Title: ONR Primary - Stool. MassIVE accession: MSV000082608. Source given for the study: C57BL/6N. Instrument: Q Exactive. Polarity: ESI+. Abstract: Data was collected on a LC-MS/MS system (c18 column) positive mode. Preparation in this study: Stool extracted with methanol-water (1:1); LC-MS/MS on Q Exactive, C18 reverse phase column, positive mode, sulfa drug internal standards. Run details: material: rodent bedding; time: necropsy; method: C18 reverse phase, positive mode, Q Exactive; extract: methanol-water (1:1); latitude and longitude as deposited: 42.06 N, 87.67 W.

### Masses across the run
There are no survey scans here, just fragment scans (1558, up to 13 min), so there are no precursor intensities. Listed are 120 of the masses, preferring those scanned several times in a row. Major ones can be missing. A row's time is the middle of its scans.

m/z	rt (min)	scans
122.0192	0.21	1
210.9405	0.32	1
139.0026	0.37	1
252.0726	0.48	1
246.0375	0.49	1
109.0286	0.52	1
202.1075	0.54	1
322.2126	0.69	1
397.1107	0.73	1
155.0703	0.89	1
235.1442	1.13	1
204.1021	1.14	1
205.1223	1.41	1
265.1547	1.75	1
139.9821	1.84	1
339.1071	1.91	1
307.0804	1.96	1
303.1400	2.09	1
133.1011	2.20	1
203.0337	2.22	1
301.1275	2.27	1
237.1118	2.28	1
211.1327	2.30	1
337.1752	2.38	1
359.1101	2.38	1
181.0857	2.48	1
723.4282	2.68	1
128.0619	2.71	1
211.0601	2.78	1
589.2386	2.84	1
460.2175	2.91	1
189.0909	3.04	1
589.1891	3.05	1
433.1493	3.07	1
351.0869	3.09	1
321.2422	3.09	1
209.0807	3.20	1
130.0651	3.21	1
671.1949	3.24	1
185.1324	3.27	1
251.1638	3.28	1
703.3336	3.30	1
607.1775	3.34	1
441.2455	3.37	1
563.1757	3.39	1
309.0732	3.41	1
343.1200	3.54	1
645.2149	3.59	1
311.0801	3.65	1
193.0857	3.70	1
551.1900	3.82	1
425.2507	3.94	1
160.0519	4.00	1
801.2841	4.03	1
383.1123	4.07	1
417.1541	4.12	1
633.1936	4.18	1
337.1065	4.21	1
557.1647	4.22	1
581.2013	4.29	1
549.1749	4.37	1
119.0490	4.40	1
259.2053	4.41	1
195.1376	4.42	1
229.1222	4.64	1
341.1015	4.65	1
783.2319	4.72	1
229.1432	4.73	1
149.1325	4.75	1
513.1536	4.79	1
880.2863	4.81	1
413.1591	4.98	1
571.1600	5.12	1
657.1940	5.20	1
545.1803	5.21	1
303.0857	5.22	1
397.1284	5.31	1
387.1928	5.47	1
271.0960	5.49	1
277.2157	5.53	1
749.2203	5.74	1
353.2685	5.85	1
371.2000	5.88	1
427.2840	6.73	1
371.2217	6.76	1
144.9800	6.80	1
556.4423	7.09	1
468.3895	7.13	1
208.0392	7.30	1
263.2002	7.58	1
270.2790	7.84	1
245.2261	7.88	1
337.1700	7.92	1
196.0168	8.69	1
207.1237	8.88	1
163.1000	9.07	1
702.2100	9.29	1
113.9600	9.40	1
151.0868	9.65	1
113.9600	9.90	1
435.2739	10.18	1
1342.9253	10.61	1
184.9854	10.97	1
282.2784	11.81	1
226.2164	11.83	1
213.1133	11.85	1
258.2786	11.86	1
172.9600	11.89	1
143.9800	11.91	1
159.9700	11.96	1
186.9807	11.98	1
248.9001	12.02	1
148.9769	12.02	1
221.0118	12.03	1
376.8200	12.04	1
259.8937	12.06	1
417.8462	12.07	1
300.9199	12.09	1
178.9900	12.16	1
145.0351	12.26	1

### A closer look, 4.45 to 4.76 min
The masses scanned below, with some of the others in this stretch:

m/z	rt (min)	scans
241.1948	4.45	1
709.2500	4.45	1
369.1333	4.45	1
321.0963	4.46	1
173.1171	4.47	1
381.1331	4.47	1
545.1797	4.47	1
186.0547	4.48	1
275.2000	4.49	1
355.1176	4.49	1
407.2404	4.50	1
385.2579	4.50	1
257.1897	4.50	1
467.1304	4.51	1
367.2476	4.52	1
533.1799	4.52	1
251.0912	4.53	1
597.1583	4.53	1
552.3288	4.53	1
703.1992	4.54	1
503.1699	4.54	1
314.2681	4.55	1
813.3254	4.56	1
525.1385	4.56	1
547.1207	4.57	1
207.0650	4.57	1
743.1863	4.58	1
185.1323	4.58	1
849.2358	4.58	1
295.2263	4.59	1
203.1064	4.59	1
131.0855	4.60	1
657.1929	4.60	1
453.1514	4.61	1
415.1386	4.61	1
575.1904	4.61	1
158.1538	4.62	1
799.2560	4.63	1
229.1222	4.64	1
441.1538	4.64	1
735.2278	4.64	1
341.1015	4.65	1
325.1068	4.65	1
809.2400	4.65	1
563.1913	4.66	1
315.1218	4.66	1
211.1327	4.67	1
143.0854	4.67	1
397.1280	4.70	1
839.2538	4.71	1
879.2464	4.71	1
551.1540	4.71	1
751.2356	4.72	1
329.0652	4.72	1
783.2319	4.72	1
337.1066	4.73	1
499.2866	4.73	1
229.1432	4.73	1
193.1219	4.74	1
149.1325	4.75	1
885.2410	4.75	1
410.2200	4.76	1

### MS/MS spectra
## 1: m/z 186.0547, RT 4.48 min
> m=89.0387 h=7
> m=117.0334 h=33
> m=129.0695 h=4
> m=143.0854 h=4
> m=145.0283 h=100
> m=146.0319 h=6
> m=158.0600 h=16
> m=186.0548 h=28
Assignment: Ion formula C11H8NO2+; adduct and structure open. Estimated probability 1.00.
Peak formulas, by exact mass: 89.0387 C7H5+ (C4H3NO2 lost) | 117.0334 C8H5O+ (C3H3NO lost) | 145.0283 C9H5O2+ (C2H3N lost) | 158.0600 C10H8NO+ (CO lost) | 186.0548 C11H8NO2+ (precursor)

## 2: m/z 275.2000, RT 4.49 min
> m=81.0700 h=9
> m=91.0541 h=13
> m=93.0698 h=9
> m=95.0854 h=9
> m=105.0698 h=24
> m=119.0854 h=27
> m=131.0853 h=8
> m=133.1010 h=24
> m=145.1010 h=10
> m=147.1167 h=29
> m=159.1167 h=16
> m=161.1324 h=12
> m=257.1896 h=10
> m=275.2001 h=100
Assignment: Ion formula C18H27O2+; adduct and structure open. Estimated probability 1.00. Class: Fatty Acyls.
Peak formulas, by exact mass: 81.0700 C6H9+ (C12H18O2 lost) | 91.0541 C7H7+ (C11H20O2 lost) | 93.0698 C7H9+ (C11H18O2 lost) | 95.0854 C7H11+ (C11H16O2 lost) | 105.0698 C8H9+ (C10H18O2 lost) | 119.0854 C9H11+ (C9H16O2 lost) | 131.0853 C10H11+ (C8H16O2 lost) | 133.1010 C10H13+ (C8H14O2 lost) | 145.1010 C11H13+ (C7H14O2 lost) | 147.1167 C11H15+ (C7H12O2 lost) | 159.1167 C12H15+ (C6H12O2 lost) | 161.1324 C12H17+ (C6H10O2 lost) | 257.1896 C18H25O+ (H2O lost) | 275.2001 C18H27O2+ (precursor)

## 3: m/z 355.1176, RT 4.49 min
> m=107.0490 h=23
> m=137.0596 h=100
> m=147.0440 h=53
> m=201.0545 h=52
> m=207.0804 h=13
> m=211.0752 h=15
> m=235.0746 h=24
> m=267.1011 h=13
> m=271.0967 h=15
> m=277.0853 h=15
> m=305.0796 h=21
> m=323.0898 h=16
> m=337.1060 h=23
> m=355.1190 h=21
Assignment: Ion formula C20H19O6+; adduct and structure open. Estimated probability 1.00.
Peak formulas, by exact mass: 107.0490 C7H7O+ | 137.0596 C8H9O2+ | 147.0440 C9H7O2+ | 201.0545 C12H9O3+ (C8H10O3 lost) | 207.0804 C15H11O+ (C5H8O5 lost) | 211.0752 C14H11O2+ (C6H8O4 lost) | 235.0746 C16H11O2+ (C4H8O4 lost) | 267.1011 C17H15O3+ (C3H4O3 lost) | 271.0967 C16H15O4+ (C4H4O2 lost) | 277.0853 C18H13O3+ (C2H6O3 lost) | 305.0796 C19H13O4+ | 337.1060 C20H17O5+ (H2O lost) | 355.1190 C20H19O6+ (precursor)

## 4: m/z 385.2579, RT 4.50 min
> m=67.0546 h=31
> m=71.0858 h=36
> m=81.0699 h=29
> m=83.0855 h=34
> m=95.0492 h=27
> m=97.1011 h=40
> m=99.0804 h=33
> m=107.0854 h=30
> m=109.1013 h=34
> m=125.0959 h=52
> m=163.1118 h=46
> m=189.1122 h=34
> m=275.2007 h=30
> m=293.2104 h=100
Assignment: Ion formula C21H37O6+; adduct and structure open. Estimated probability 0.98.
Peak formulas, by exact mass: 67.0546 C5H7+ | 71.0858 C5H11+ | 81.0699 C6H9+ | 83.0855 C6H11+ | 95.0492 C6H7O+ | 97.1011 C7H13+ | 99.0804 C6H11O+ | 107.0854 C8H11+ | 109.1013 C8H13+ | 125.0959 C8H13O+ | 163.1118 C11H15O+ | 189.1122 C9H17O4+ (C12H20O2 lost) | 275.2007 C18H27O2+ | 293.2104 C18H29O3+ (C3H8O3 lost)

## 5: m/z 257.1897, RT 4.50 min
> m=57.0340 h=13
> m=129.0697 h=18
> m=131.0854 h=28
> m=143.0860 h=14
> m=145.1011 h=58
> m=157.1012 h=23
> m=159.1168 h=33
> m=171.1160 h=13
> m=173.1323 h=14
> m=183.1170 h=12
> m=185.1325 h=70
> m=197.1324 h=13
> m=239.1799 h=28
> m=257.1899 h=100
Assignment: Ion formula C18H25O+; adduct and structure open. Estimated probability 1.00.
Peak formulas, by exact mass: 57.0340 C3H5O+ | 129.0697 C10H9+ (C8H16O lost) | 131.0854 C10H11+ (C8H14O lost) | 143.0860 C11H11+ (C7H14O lost) | 145.1011 C11H13+ (C7H12O lost) | 157.1012 C12H13+ (C6H12O lost) | 159.1168 C12H15+ (C6H10O lost) | 171.1160 C13H15+ (C5H10O lost) | 173.1323 C13H17+ (C5H8O lost) | 183.1170 C14H15+ (C4H10O lost) | 185.1325 C14H17+ (C4H8O lost) | 197.1324 C15H17+ (C3H8O lost) | 239.1799 C18H23+ (H2O lost) | 257.1899 C18H25O+ (precursor)

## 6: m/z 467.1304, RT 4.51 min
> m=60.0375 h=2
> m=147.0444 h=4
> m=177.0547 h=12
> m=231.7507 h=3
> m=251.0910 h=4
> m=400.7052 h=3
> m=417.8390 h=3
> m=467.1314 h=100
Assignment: C23H24NaO9+; most likely C23H24O9 as [M+Na]+. No structure assigned. This ion alone may not settle the call. Estimated probability 0.77.
Peak formulas, by exact mass: 147.0444 C9H7O2+ | 177.0547 C10H9O3+ | 251.0910 C13H15O5+ | 467.1314 C23H24NaO9+ (precursor)

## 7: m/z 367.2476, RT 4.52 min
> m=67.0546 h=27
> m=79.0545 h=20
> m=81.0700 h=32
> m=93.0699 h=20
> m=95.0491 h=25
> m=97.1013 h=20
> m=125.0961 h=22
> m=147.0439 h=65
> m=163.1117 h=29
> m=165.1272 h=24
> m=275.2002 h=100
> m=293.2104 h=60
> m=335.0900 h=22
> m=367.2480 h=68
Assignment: Ion formula C21H35O5+; adduct and structure open. Estimated probability 1.00.
Peak formulas, by exact mass: 67.0546 C5H7+ | 79.0545 C6H7+ | 81.0700 C6H9+ | 93.0699 C7H9+ | 95.0491 C6H7O+ | 97.1013 C7H13+ | 125.0961 C8H13O+ | 147.0439 C9H7O2+ | 163.1117 C11H15O+ | 165.1272 C11H17O+ | 275.2002 C18H27O2+ (C3H8O3 lost) | 293.2104 C18H29O3+ (C3H6O2 lost) | 367.2480 C21H35O5+ (precursor)

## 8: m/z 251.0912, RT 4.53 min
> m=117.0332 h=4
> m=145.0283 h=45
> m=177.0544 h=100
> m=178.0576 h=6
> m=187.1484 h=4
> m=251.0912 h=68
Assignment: Ion formula C13H15O5+; adduct and structure open. Estimated probability 1.00. Class: Cinnamic acids and derivatives.
Peak formulas, by exact mass: 117.0332 C8H5O+ (C5H10O4 lost) | 145.0283 C9H5O2+ (C4H10O3 lost) | 177.0544 C10H9O3+ (C3H6O2 lost) | 251.0912 C13H15O5+ (precursor)

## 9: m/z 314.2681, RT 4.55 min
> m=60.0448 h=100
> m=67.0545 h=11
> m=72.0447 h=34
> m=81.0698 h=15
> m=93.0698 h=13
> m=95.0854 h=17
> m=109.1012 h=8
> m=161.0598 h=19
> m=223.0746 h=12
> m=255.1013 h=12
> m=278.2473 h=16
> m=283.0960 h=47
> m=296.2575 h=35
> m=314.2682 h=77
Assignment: Ion formula C18H36NO3+; adduct and structure open. Estimated probability 1.00.
Peak formulas, by exact mass: 60.0448 C2H6NO+ | 67.0545 C5H7+ | 72.0447 C3H6NO+ | 81.0698 C6H9+ | 93.0698 C7H9+ | 95.0854 C7H11+ | 109.1012 C8H13+ | 278.2473 C18H32NO+ (2 H2O lost) | 296.2575 C18H34NO2+ (H2O lost) | 314.2682 C18H36NO3+ (precursor)

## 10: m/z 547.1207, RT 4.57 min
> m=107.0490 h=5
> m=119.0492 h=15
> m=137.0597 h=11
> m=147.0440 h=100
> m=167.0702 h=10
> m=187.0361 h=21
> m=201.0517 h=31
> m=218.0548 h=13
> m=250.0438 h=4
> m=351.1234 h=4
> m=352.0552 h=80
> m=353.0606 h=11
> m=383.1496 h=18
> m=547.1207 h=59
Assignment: C27H24NaO11+; most likely C27H24O11 as [M+Na]+. No structure assigned. Estimated probability 0.95.
Peak formulas, by exact mass: 107.0490 C7H7O+ | 119.0492 C8H7O+ | 137.0597 C8H9O2+ | 147.0440 C9H7O2+ | 167.0702 C9H11O3+ | 187.0361 C9H8NaO3+ | 201.0517 C10H10NaO3+ | 218.0548 C10H11NaO4+• | 351.1234 C21H19O5+ (C6H5NaO6 lost) | 352.0552 C17H13NaO7+• | 547.1207 C27H24NaO11+ (precursor)

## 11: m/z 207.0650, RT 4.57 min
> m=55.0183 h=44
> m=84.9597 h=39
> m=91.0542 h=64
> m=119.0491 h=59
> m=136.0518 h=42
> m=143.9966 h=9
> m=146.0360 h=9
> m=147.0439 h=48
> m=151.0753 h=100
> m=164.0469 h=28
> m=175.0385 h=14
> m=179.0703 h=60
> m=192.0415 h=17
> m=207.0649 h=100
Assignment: C11H11O4+; most likely C11H10O4 as [M+H]+. No structure assigned. Estimated probability 0.93.
Peak formulas, by exact mass: 55.0183 C3H3O+ (C8H8O3 lost) | 91.0542 C7H7+ (C4H4O4 lost) | 119.0491 C8H7O+ (C3H4O3 lost) | 136.0518 C8H8O2+• | 147.0439 C9H7O2+ (C2H4O2 lost) | 151.0753 C9H11O2+ (C2O2 lost) | 164.0469 C9H8O3+• | 175.0385 C10H7O3+ (CH4O lost) | 179.0703 C10H11O3+ (CO lost) | 192.0415 C10H8O4+• | 207.0649 C11H11O4+ (precursor)

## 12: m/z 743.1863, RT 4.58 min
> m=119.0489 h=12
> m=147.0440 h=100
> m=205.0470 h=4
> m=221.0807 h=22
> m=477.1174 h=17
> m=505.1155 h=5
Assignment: Tentative formulas, best first: C22H40N4O22P+, score 0.17. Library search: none.

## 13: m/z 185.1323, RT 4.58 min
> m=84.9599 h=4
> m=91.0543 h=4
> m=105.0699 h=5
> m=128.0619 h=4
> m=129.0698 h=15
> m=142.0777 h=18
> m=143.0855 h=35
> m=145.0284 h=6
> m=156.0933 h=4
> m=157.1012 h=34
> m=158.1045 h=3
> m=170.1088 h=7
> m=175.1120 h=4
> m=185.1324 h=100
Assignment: Ion formula C14H17+; adduct and structure open. Estimated probability 0.99.
Peak formulas, by exact mass: 91.0543 C7H7+ (C7H10 lost) | 105.0699 C8H9+ (C6H8 lost) | 128.0619 C10H8+• | 129.0698 C10H9+ (C4H8 lost) | 142.0777 C11H10+• | 143.0855 C11H11+ (C3H6 lost) | 156.0933 C12H12+• | 157.1012 C12H13+ (C2H4 lost) | 170.1088 C13H14+• | 185.1324 C14H17+ (precursor)

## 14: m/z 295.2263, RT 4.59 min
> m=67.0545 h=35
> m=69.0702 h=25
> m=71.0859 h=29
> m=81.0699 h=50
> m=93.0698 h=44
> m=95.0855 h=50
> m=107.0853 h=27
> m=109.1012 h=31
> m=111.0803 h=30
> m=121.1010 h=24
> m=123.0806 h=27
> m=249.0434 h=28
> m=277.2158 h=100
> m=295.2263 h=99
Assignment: Ion formula C18H31O3+; adduct and structure open. Estimated probability 1.00.
Peak formulas, by exact mass: 67.0545 C5H7+ | 69.0702 C5H9+ | 71.0859 C5H11+ | 81.0699 C6H9+ | 93.0698 C7H9+ | 95.0855 C7H11+ | 107.0853 C8H11+ (C10H20O3 lost) | 109.1012 C8H13+ (C10H18O3 lost) | 111.0803 C7H11O+ (C11H20O2 lost) | 121.1010 C9H13+ (C9H18O3 lost) | 123.0806 C8H11O+ (C10H20O2 lost) | 277.2158 C18H29O2+ (H2O lost) | 295.2263 C18H31O3+ (precursor)

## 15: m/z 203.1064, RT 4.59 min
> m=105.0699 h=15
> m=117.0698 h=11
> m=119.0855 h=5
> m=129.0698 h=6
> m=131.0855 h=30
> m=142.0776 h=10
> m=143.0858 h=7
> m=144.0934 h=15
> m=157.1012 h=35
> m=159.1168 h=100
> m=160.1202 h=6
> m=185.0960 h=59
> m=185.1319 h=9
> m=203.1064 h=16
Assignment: Ion formula C13H15O2+; adduct and structure open. Estimated probability 1.00.
Peak formulas, by exact mass: 105.0699 C8H9+ (C5H6O2 lost) | 117.0698 C9H9+ (C4H6O2 lost) | 119.0855 C9H11+ (C4H4O2 lost) | 129.0698 C10H9+ (C3H6O2 lost) | 131.0855 C10H11+ (C3H4O2 lost) | 143.0858 C11H11+ (C2H4O2 lost) | 144.0934 C11H12+• | 157.1012 C12H13+ (CH2O2 lost) | 159.1168 C12H15+ (CO2 lost) | 185.0960 C13H13O+ (H2O lost) | 203.1064 C13H15O2+ (precursor)

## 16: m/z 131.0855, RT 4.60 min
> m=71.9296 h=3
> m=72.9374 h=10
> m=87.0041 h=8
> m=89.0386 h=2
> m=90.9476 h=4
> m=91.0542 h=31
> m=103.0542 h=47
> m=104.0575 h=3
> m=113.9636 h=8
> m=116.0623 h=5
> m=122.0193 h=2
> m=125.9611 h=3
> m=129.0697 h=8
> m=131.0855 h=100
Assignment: Ion formula C10H11+; adduct and structure open. Estimated probability 0.94.
Peak formulas, by exact mass: 89.0386 C7H5+ (C3H6 lost) | 91.0542 C7H7+ (C3H4 lost) | 103.0542 C8H7+ (C2H4 lost) | 116.0623 C9H8+• | 131.0855 C10H11+ (precursor)

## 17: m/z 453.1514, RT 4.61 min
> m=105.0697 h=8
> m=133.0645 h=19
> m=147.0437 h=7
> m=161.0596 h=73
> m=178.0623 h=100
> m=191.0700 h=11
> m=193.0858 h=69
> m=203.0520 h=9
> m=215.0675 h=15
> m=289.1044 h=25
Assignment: C23H26NaO8+; most likely C23H26O8 as [M+Na]+. No structure assigned. Estimated probability 0.94.
Peak formulas, by exact mass: 105.0697 C8H9+ | 133.0645 C9H9O+ | 147.0437 C9H7O2+ | 161.0596 C10H9O2+ | 178.0623 C10H10O3+• | 191.0700 C11H11O3+ | 193.0858 C11H13O3+ | 203.0520 C6H12NaO6+ | 215.0675 C11H12NaO3+ | 289.1044 C14H18NaO5+ (C9H8O3 lost)
Chance of each structure for C23H26O8 [M+Na]+: 14% COc1cc(C=CCOC(=O)C=Cc2ccc(O)cc2)cc(OC)c1OC(CO)CO (in silico) | 86% something else

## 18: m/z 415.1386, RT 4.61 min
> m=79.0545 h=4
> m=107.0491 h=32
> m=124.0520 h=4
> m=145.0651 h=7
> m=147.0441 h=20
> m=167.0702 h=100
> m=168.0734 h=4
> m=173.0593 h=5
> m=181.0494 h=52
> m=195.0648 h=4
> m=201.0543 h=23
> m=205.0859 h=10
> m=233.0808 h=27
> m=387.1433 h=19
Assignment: Ion formula C22H23O8+; adduct and structure open. Estimated probability 0.99.
Peak formulas, by exact mass: 79.0545 C6H7+ | 107.0491 C7H7O+ | 145.0651 C10H9O+ | 147.0441 C9H7O2+ | 167.0702 C9H11O3+ | 173.0593 C11H9O2+ | 181.0494 C9H9O4+ | 195.0648 C10H11O4+ | 201.0543 C12H9O3+ | 205.0859 C12H13O3+ | 233.0808 C13H13O4+ (C9H10O4 lost) | 387.1433 C21H23O7+ (CO lost)
Chance of each structure: 19% COc1cc(C=C(C=O)C(C=O)=Cc2cc(OC)c(O)c(OC)c2)cc(OC)c1O as [M+H]+ | 7% C=C(C(=O)c1cc(OC)c(O)c(OC)c1)C(CO)C(=O)c1cc(OC)c(O)c(OC)c1 as [M+H-H2O]+ | 4% COc1cc(C2OC(=O)C3C(c4cc(OC)c(O)c(OC)c4)OCC23)cc(OC)c1O as [M+H-H2O]+ (in silico) | 70% something else

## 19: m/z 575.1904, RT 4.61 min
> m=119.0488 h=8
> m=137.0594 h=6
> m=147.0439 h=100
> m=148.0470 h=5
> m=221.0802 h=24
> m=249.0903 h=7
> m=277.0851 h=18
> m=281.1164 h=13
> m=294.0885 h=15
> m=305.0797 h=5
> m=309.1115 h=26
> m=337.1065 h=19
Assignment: Ion formula C32H31O10+; adduct and structure open. Estimated probability 0.93.
Peak formulas, by exact mass: 119.0488 C8H7O+ | 137.0594 C8H9O2+ | 147.0439 C9H7O2+ | 221.0802 C12H13O4+ | 249.0903 C17H13O2+ | 277.0851 C18H13O3+ | 281.1164 C18H17O3+ | 294.0885 C18H14O4+• | 305.0797 C19H13O4+ | 309.1115 C19H17O4+ | 337.1065 C20H17O5+

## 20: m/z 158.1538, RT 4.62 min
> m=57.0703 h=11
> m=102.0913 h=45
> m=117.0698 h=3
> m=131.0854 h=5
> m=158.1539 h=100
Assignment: C9H20NO+; most likely C9H19NO as [M+H]+. No structure assigned. Estimated probability 0.97.
Peak formulas, by exact mass: 57.0703 C4H9+ (C5H11NO lost) | 102.0913 C5H12NO+ (C4H8 lost) | 158.1539 C9H20NO+ (precursor)

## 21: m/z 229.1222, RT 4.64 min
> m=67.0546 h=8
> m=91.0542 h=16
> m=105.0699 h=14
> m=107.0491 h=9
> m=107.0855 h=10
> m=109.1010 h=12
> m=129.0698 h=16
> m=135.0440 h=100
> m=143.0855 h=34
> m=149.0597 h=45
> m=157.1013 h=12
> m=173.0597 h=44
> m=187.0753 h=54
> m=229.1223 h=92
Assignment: Ion formula C15H17O2+; adduct and structure open. Estimated probability 0.99.
Peak formulas, by exact mass: 67.0546 C5H7+ (C10H10O2 lost) | 91.0542 C7H7+ (C8H10O2 lost) | 105.0699 C8H9+ (C7H8O2 lost) | 107.0491 C7H7O+ (C8H10O lost) | 107.0855 C8H11+ (C7H6O2 lost) | 109.1010 C8H13+ (C7H4O2 lost) | 129.0698 C10H9+ (C5H8O2 lost) | 135.0440 C8H7O2+ (C7H10 lost) | 143.0855 C11H11+ (C4H6O2 lost) | 149.0597 C9H9O2+ (C6H8 lost) | 157.1013 C12H13+ (C3H4O2 lost) | 173.0597 C11H9O2+ (C4H8 lost) | 187.0753 C12H11O2+ (C3H6 lost) | 229.1223 C15H17O2+ (precursor)

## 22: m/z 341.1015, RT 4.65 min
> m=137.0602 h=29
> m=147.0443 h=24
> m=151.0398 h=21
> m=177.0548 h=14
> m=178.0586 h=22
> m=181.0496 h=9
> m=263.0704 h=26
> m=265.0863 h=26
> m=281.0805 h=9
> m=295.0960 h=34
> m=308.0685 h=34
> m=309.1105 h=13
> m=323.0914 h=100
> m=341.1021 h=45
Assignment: C19H17O6+; most likely C19H16O6 as [M+H]+. No structure assigned. Estimated probability 0.77.
Peak formulas, by exact mass: 137.0602 C8H9O2+ | 147.0443 C9H7O2+ (C10H10O4 lost) | 151.0398 C8H7O3+ (C11H10O3 lost) | 177.0548 C10H9O3+ (C9H8O3 lost) | 181.0496 C9H9O4+ (C10H8O2 lost) | 263.0704 C17H11O3+ (C2H6O3 lost) | 265.0863 C17H13O3+ (C2H4O3 lost) | 281.0805 C17H13O4+ (C2H4O2 lost) | 295.0960 C18H15O4+ (CH2O2 lost) | 308.0685 C18H12O5+• | 323.0914 C19H15O5+ (H2O lost) | 341.1021 C19H17O6+ (precursor)
Chance of each structure for C19H16O6 [M+H]+: 26% COc1cc(C=CC(=O)Oc2ccc(C=CC(=O)O)cc2)ccc1O | 6% COc1cc(C=CC(=O)O)ccc1Oc1ccc(C=CC(=O)O)cc1 | 68% something else

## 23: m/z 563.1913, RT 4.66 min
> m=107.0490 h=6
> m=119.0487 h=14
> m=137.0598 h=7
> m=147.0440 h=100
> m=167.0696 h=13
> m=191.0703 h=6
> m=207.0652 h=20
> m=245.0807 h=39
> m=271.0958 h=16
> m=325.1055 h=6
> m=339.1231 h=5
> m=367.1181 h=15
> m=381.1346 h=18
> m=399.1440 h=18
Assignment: Ion formula C31H31O10+; adduct and structure open. Estimated probability 0.95.
Peak formulas, by exact mass: 107.0490 C7H7O+ | 119.0487 C8H7O+ | 137.0598 C8H9O2+ | 147.0440 C9H7O2+ | 167.0696 C9H11O3+ | 191.0703 C11H11O3+ | 207.0652 C11H11O4+ | 245.0807 C14H13O4+ | 271.0958 C16H15O4+ | 339.1231 C20H19O5+ | 367.1181 C21H19O6+ (C10H12O4 lost) | 381.1346 C22H21O6+ (C9H10O4 lost) | 399.1440 C22H23O7+ (C9H8O3 lost)
Chance of each structure for C31H30O10 [M+H]+: 8% COC(=O)C=Cc1cc(OC)c2c(c1)C(COC(=O)C=Cc1ccc(O)cc1)C(c1cc(OC)c(O)c(OC)c1)O2 (in silico) | 6% COc1cc(C=C(C=O)C(=Cc2cc(OC)c(O)c(OC)c2)COC(=O)C=Cc2ccc(O)cc2)cc(OC)c1O (in silico) | 86% something else

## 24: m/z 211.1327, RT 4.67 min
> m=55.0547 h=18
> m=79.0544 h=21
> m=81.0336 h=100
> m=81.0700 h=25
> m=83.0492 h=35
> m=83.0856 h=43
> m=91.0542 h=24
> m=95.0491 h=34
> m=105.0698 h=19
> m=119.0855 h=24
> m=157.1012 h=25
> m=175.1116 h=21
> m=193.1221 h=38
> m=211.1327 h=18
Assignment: Ion formula C12H19O3+; adduct and structure open. Estimated probability 1.00.
Peak formulas, by exact mass: 55.0547 C4H7+ (C8H12O3 lost) | 79.0544 C6H7+ (C6H12O3 lost) | 81.0336 C5H5O+ (C7H14O2 lost) | 81.0700 C6H9+ (C6H10O3 lost) | 83.0492 C5H7O+ (C7H12O2 lost) | 83.0856 C6H11+ (C6H8O3 lost) | 91.0542 C7H7+ (C5H12O3 lost) | 95.0491 C6H7O+ (C6H12O2 lost) | 105.0698 C8H9+ (C4H10O3 lost) | 119.0855 C9H11+ (C3H8O3 lost) | 157.1012 C12H13+ (3 H2O lost) | 175.1116 C12H15O+ (2 H2O lost) | 193.1221 C12H17O2+ (H2O lost) | 211.1327 C12H19O3+ (precursor)
Chance of each structure for C12H18O3 [M+H]+: 47% 2-furan-octanoic acid, O=C(O)CCCCCCCc1ccco1 | 53% something else

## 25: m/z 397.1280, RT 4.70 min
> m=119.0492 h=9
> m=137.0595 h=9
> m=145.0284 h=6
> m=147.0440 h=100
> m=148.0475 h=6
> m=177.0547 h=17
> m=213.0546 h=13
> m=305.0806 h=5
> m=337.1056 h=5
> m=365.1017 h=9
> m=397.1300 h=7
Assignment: Ion formula C22H21O7+; adduct and structure open. Estimated probability 0.93.
Peak formulas, by exact mass: 119.0492 C8H7O+ | 137.0595 C8H9O2+ | 145.0284 C9H5O2+ | 147.0440 C9H7O2+ | 177.0547 C10H9O3+ | 213.0546 C13H9O3+ (C9H12O4 lost) | 305.0806 C19H13O4+ (C3H8O3 lost) | 365.1017 C21H17O6+ (CH4O lost) | 397.1300 C22H21O7+ (precursor)

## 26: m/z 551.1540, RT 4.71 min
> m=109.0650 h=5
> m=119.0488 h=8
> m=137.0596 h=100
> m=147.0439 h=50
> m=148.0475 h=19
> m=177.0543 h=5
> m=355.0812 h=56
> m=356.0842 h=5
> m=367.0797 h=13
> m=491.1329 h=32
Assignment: C29H27O11+; most likely C29H26O11 as [M+H]+. No structure assigned. Estimated probability 0.93.
Peak formulas, by exact mass: 109.0650 C7H9O+ | 119.0488 C8H7O+ | 137.0596 C8H9O2+ | 147.0439 C9H7O2+ | 177.0543 C10H9O3+ | 355.0812 C19H15O7+ (C10H12O4 lost) | 491.1329 C27H23O9+ (C2H4O2 lost)

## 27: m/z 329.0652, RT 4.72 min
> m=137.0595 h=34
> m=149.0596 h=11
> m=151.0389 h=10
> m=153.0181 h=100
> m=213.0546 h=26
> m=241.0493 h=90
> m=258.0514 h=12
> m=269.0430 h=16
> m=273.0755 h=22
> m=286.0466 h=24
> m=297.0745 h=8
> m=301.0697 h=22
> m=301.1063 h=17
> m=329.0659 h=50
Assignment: Ion formula C17H13O7+; adduct and structure open. Estimated probability 1.00.
Peak formulas, by exact mass: 149.0596 C9H9O2+ (C8H4O5 lost) | 151.0389 C8H7O3+ (C9H6O4 lost) | 153.0181 C7H5O4+ (C10H8O3 lost) | 213.0546 C13H9O3+ (C4H4O4 lost) | 241.0493 C14H9O4+ (C3H4O3 lost) | 258.0514 C14H10O5+• | 273.0755 C15H13O5+ (C2O2 lost) | 286.0466 C15H10O6+• | 301.0697 C16H13O6+ (CO lost) | 329.0659 C17H13O7+ (precursor)

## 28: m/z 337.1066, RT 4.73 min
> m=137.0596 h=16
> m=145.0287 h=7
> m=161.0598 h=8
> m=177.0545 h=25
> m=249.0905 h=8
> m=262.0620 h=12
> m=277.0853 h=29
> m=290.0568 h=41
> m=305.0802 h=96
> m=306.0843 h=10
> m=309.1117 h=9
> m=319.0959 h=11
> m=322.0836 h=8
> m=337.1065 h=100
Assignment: Ion formula C20H17O5+; adduct and structure open. Estimated probability 1.00.
Peak formulas, by exact mass: 137.0596 C8H9O2+ | 145.0287 C9H5O2+ (C11H12O3 lost) | 161.0598 C10H9O2+ (C10H8O3 lost) | 177.0545 C10H9O3+ (C10H8O2 lost) | 249.0905 C17H13O2+ (C3H4O3 lost) | 262.0620 C17H10O3+• | 277.0853 C18H13O3+ (C2H4O2 lost) | 290.0568 C18H10O4+• | 305.0802 C19H13O4+ (CH4O lost) | 309.1117 C19H17O4+ (CO lost) | 319.0959 C20H15O4+ (H2O lost) | 337.1065 C20H17O5+ (precursor)

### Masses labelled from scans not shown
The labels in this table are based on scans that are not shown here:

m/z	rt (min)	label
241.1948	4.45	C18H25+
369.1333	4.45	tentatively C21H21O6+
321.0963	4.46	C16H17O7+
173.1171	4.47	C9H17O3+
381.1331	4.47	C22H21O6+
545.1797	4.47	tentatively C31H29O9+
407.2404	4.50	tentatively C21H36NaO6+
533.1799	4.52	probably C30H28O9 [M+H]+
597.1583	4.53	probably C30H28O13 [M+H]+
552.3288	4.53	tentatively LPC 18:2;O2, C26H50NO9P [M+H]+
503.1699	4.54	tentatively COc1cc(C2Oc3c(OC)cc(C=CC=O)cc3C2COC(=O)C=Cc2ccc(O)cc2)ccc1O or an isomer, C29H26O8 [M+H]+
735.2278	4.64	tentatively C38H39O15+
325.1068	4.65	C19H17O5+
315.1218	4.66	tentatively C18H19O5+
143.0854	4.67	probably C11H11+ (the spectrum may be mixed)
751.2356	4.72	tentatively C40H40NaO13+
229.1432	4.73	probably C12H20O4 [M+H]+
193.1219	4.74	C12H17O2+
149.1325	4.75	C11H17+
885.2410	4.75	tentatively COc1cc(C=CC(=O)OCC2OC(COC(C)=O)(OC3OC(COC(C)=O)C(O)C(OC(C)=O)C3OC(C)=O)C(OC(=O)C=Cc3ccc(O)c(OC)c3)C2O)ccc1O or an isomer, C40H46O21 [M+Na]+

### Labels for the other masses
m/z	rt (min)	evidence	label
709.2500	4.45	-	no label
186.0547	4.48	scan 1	C11H8NO2+
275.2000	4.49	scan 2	C18H27O2+
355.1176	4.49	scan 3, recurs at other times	C20H19O6+ (perhaps background, or a peak's tail)
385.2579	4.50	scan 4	C21H37O6+
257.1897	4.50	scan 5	C18H25O+
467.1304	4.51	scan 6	probably C23H24O9 [M+Na]+
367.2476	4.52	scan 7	C21H35O5+
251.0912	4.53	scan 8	C13H15O5+
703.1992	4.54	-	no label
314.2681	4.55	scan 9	C18H36NO3+
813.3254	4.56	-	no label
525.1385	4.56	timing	probably [M+H]+ of the molecule that gives 547.1207 (C27H24O11)
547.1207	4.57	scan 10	probably C27H24O11 [M+Na]+
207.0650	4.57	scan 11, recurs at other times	probably C11H10O4 [M+H]+ (perhaps background, or a peak's tail)
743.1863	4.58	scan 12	no label
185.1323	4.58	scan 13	C14H17+
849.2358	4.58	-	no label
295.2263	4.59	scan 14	C18H31O3+
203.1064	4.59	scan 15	C13H15O2+
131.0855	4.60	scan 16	C10H11+
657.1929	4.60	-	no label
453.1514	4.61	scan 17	probably C23H26O8 [M+Na]+
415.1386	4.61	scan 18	C22H23O8+
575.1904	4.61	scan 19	C32H31O10+
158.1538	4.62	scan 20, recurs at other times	probably C9H19NO [M+H]+ (perhaps background, or a peak's tail)
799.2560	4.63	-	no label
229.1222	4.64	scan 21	C15H17O2+
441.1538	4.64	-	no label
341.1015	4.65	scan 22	probably C19H16O6 [M+H]+
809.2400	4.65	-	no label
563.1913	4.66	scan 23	C31H31O10+
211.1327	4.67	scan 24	C12H19O3+
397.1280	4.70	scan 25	C22H21O7+
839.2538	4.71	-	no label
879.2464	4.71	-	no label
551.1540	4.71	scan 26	probably C29H26O11 [M+H]+
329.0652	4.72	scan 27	C17H13O7+
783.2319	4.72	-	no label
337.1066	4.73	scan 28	C20H17O5+
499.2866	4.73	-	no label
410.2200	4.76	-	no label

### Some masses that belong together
- At 4.57 min, 2 masses probably come from one molecule, C27H24O11: 547.1207 [M+Na]+ and 525.1385 [M+H]+.